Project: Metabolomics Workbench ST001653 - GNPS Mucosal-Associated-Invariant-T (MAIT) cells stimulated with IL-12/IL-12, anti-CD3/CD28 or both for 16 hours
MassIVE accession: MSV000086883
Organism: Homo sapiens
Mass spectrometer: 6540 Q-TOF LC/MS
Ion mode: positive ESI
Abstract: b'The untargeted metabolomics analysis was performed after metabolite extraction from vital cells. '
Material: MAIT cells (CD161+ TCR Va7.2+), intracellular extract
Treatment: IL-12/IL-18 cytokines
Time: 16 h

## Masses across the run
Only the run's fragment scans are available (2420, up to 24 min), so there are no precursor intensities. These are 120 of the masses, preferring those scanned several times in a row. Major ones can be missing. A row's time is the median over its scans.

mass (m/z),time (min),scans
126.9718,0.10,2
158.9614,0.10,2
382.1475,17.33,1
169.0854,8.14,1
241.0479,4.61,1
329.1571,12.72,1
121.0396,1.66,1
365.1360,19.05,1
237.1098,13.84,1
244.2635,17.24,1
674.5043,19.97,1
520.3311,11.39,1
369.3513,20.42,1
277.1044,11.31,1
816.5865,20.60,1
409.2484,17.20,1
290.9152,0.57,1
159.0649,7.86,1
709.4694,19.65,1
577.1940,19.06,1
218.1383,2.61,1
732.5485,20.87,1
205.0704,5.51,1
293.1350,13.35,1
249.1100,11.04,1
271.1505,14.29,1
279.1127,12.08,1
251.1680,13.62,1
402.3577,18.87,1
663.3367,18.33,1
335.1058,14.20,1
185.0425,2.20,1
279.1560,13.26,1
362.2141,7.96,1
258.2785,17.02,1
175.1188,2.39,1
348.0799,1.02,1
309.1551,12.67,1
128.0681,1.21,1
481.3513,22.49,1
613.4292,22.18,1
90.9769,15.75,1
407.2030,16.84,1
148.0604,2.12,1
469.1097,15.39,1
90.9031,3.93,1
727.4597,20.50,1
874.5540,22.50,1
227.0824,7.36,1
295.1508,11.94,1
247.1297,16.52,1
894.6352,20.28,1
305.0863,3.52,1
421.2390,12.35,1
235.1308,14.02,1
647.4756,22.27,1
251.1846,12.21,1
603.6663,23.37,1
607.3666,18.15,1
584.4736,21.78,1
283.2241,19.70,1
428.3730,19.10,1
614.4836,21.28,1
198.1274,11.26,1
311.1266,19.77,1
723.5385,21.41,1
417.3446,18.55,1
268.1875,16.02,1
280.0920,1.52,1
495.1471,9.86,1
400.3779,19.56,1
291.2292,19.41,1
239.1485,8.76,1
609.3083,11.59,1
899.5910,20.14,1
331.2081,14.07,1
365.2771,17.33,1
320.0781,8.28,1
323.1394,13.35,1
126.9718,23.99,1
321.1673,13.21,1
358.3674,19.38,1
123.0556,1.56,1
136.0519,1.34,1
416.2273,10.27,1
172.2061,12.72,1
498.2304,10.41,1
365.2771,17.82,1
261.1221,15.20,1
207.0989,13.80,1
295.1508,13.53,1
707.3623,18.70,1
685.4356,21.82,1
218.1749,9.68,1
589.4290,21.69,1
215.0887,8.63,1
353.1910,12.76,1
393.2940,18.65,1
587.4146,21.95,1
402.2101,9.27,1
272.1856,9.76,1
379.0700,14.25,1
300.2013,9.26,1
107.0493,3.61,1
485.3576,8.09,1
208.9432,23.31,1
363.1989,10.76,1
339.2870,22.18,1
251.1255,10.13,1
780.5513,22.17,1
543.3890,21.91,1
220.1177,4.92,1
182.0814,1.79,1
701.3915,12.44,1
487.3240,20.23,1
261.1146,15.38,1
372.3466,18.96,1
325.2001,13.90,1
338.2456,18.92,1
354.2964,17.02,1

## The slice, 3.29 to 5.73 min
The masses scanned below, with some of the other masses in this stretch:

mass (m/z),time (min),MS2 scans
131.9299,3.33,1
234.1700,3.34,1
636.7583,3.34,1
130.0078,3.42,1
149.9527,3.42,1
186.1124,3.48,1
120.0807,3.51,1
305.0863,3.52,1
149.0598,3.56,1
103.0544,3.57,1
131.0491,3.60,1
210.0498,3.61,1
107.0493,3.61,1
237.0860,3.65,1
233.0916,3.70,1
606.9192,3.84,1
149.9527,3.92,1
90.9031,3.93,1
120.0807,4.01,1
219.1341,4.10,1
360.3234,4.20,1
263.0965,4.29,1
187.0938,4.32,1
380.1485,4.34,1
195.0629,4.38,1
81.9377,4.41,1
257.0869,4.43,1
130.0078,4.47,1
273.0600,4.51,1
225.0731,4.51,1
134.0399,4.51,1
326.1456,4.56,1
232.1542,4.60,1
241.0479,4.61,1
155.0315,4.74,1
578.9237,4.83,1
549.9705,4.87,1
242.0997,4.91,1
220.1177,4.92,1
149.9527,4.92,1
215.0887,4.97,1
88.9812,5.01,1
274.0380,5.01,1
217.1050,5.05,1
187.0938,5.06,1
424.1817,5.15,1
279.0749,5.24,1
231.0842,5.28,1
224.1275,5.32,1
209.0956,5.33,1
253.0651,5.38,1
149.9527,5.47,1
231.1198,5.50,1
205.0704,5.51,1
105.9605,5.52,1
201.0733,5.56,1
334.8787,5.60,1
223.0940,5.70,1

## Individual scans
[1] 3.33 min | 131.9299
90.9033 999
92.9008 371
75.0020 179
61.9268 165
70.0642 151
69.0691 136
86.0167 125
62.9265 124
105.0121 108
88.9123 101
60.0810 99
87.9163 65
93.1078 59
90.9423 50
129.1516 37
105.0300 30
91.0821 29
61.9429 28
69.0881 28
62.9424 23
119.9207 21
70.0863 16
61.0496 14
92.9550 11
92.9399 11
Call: Likely inorganic or metal-containing ion. Estimated probability 0.80.

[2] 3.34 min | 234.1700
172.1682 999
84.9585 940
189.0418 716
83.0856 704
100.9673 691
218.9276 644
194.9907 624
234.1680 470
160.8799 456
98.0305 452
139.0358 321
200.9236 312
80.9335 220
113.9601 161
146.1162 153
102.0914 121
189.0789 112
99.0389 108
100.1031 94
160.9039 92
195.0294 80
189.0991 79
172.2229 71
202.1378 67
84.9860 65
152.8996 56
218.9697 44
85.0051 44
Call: Best ion formula, uncertain: C11H24NO4+. This scan alone may not settle the call. Some main peaks are unassigned, so the spectrum may be mixed.

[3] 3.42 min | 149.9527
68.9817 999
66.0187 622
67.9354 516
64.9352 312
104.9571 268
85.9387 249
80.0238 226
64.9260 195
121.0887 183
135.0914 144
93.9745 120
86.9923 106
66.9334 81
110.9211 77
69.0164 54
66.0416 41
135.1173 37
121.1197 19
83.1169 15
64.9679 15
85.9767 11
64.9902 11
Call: No confident formula. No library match.

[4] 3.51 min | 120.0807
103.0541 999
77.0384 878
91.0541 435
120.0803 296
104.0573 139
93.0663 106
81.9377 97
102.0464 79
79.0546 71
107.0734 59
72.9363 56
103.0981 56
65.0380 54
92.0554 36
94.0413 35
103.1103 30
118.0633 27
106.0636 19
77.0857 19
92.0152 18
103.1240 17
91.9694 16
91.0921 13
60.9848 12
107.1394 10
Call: The ion is C8H10N+. Estimated probability 1.00.
Peak assignments: 65.0380 C5H5+ (loss of C3H5N); 77.0384 C6H5+ (loss of C2H5N); 79.0546 C6H7+ (loss of C2H3N); 91.0541 C7H7+ (loss of CH3N); 103.0541 C8H7+ (loss of NH3); 120.0803 precursor

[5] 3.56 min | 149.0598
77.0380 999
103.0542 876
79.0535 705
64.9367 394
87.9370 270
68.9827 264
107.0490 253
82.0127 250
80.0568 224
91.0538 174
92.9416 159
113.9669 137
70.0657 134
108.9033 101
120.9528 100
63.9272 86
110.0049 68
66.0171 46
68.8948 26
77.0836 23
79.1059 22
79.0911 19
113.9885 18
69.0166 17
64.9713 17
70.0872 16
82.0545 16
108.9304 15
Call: Losses from the precursor: C2H2O to 107.0490, CH2O2 to 103.0542. No confident formula. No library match.

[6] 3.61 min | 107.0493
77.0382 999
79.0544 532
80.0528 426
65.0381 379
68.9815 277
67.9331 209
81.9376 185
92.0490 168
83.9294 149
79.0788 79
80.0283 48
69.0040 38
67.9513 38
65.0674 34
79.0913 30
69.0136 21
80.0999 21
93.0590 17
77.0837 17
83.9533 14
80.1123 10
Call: Best ion formula, uncertain: C7H7O+. This scan alone may not settle the call. Estimated probability 0.79.
Peak assignments: 65.0381 C5H5+ (loss of C2H2O); 77.0382 C6H5+ (loss of CH2O); 79.0544 C6H7+ (loss of CO)

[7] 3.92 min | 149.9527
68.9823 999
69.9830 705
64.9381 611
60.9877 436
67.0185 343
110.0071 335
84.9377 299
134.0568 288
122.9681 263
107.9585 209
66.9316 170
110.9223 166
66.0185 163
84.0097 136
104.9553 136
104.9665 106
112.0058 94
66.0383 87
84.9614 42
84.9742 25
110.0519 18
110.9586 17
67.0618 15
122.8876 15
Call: Likely inorganic or metal-containing ion. Estimated probability 0.65.

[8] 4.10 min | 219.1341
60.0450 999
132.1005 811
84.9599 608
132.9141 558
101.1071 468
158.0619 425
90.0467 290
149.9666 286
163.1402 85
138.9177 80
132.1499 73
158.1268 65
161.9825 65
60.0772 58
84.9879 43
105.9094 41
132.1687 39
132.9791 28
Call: Tentatively Serylleucine, CC(C)CC(NC(=O)C(N)CO)C(=O)O or a related isomer (C9H18N2O4, [M+H]+).

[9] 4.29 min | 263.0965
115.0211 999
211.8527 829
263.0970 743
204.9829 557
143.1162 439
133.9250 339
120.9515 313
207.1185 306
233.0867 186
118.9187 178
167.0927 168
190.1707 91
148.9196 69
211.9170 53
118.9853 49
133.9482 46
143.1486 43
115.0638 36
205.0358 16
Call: [M+H]+ of C12H14N4OS; best candidate, uncertain: Thiochrome, CC1=C(CCO)SC2=Nc3nc(C)ncc3CN21. Some main peaks are unassigned, so the spectrum may be mixed.

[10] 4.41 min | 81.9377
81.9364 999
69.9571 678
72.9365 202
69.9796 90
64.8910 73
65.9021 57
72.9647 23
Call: Likely inorganic or metal-containing ion. Estimated probability 0.65.

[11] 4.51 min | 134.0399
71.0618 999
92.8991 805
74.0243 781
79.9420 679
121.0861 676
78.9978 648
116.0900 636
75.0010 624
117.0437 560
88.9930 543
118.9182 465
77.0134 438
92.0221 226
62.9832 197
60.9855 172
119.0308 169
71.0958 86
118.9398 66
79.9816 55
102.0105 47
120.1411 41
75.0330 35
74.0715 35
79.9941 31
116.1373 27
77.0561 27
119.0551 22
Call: No confident formula. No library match.

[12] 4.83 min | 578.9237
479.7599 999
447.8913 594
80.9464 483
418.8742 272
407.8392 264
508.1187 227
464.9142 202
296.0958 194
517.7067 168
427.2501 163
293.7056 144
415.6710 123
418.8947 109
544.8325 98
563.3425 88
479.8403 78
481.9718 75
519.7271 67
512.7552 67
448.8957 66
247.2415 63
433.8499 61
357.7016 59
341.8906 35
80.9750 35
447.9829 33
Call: Likely inorganic or metal-containing ion. Estimated probability 0.65.

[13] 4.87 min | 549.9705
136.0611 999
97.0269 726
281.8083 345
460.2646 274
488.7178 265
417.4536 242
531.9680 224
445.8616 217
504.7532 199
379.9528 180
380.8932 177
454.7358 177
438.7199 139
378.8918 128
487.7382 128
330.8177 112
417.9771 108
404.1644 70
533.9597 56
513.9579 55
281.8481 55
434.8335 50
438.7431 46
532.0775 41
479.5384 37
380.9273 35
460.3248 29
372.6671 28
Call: Likely inorganic or metal-containing ion. Estimated probability 0.65.

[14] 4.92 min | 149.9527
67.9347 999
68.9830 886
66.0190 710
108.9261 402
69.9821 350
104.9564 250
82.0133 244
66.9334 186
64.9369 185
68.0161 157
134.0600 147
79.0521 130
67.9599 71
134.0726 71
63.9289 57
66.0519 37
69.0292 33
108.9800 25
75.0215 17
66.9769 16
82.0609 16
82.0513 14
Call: Likely inorganic or metal-containing ion. Estimated probability 0.65.

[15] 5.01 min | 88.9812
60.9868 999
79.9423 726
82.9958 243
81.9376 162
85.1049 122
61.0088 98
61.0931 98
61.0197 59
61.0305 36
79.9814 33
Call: Likely inorganic or metal-containing ion. This scan alone may not settle the call. Estimated probability 0.59.

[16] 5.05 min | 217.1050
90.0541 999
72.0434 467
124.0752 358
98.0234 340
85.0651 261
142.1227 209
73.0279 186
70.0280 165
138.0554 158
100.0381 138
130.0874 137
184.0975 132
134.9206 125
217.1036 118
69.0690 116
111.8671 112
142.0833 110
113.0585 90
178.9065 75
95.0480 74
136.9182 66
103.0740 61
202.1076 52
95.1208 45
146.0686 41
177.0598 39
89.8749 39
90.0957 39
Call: No confident formula. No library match.

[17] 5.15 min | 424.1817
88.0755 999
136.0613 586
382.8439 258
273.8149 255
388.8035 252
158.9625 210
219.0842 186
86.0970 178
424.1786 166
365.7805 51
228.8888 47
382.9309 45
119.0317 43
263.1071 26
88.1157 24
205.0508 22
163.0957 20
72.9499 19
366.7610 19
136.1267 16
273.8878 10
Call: No confident formula. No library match.

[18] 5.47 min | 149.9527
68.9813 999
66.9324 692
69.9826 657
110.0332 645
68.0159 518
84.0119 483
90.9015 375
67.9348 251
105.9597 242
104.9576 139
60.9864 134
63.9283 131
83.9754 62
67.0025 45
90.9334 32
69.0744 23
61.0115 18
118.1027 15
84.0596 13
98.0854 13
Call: Likely inorganic or metal-containing ion. Estimated probability 0.65.

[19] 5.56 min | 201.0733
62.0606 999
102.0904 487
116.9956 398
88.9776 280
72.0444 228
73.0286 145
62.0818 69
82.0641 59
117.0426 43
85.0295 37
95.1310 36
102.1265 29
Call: No confident formula. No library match.

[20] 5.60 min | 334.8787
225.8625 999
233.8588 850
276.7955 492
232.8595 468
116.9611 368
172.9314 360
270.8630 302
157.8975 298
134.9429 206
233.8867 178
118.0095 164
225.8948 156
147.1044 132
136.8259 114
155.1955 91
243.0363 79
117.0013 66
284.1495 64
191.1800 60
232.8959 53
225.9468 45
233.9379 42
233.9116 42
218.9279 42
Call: Likely inorganic or metal-containing ion. Estimated probability 0.65.

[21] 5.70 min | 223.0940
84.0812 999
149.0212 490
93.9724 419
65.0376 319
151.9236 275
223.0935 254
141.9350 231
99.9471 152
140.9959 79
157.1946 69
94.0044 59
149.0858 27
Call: No confident formula. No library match.

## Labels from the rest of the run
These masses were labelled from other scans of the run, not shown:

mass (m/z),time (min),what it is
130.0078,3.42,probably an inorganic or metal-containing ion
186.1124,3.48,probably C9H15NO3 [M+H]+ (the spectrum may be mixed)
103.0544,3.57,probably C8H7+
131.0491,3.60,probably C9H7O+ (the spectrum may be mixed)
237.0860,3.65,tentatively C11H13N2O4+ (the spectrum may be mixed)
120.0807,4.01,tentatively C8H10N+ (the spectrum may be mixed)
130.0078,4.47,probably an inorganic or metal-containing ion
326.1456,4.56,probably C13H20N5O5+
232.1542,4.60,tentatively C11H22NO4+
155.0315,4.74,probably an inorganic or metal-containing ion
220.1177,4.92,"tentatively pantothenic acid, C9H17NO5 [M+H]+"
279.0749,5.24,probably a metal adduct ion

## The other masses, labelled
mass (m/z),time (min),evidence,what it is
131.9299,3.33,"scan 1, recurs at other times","probably an inorganic or metal-containing ion (perhaps background, or a peak's tail)"
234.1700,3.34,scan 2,tentatively C11H24NO4+ (the spectrum may be mixed)
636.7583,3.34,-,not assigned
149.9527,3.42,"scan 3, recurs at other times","not assigned (perhaps background, or a peak's tail)"
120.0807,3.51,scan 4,C8H10N+
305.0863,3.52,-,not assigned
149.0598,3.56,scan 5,not assigned
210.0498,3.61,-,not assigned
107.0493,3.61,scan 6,tentatively C7H7O+
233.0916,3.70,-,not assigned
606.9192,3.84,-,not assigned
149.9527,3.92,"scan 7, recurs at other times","probably an inorganic or metal-containing ion (perhaps background, or a peak's tail)"
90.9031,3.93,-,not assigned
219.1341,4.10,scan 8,"tentatively Serylleucine or an isomer, C9H18N2O4 [M+H]+"
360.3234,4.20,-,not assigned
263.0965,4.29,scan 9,"tentatively Thiochrome, C12H14N4OS [M+H]+ (the spectrum may be mixed)"
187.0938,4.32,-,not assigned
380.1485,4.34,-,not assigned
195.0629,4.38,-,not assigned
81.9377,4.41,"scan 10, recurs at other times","probably an inorganic or metal-containing ion (perhaps background, or a peak's tail)"
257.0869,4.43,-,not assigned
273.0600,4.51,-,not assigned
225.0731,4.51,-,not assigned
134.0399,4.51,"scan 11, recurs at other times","not assigned (perhaps background, or a peak's tail)"
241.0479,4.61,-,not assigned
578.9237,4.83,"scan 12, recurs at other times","probably an inorganic or metal-containing ion (perhaps background, or a peak's tail)"
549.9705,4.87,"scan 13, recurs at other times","probably an inorganic or metal-containing ion (perhaps background, or a peak's tail)"
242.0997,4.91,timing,probably [M+Na]+ of the molecule that gives 220.1177 (tentatively pantothenic acid)
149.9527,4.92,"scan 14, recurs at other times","probably an inorganic or metal-containing ion (perhaps background, or a peak's tail)"
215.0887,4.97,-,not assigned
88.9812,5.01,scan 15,probably an inorganic or metal-containing ion
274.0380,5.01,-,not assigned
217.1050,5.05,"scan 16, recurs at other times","not assigned (perhaps background, or a peak's tail)"
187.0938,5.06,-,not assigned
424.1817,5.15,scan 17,not assigned
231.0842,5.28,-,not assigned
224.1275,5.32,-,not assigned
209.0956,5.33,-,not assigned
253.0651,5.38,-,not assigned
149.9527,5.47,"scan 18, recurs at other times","probably an inorganic or metal-containing ion (perhaps background, or a peak's tail)"
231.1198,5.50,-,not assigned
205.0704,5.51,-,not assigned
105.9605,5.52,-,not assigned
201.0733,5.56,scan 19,not assigned
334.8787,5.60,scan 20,probably an inorganic or metal-containing ion
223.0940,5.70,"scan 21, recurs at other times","not assigned (perhaps background, or a peak's tail)"

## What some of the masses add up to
- At 4.92 min, 2 masses probably come from one molecule, tentatively pantothenic acid (C9H17NO5): 220.1177 [M+H]+ and 242.0997 [M+Na]+.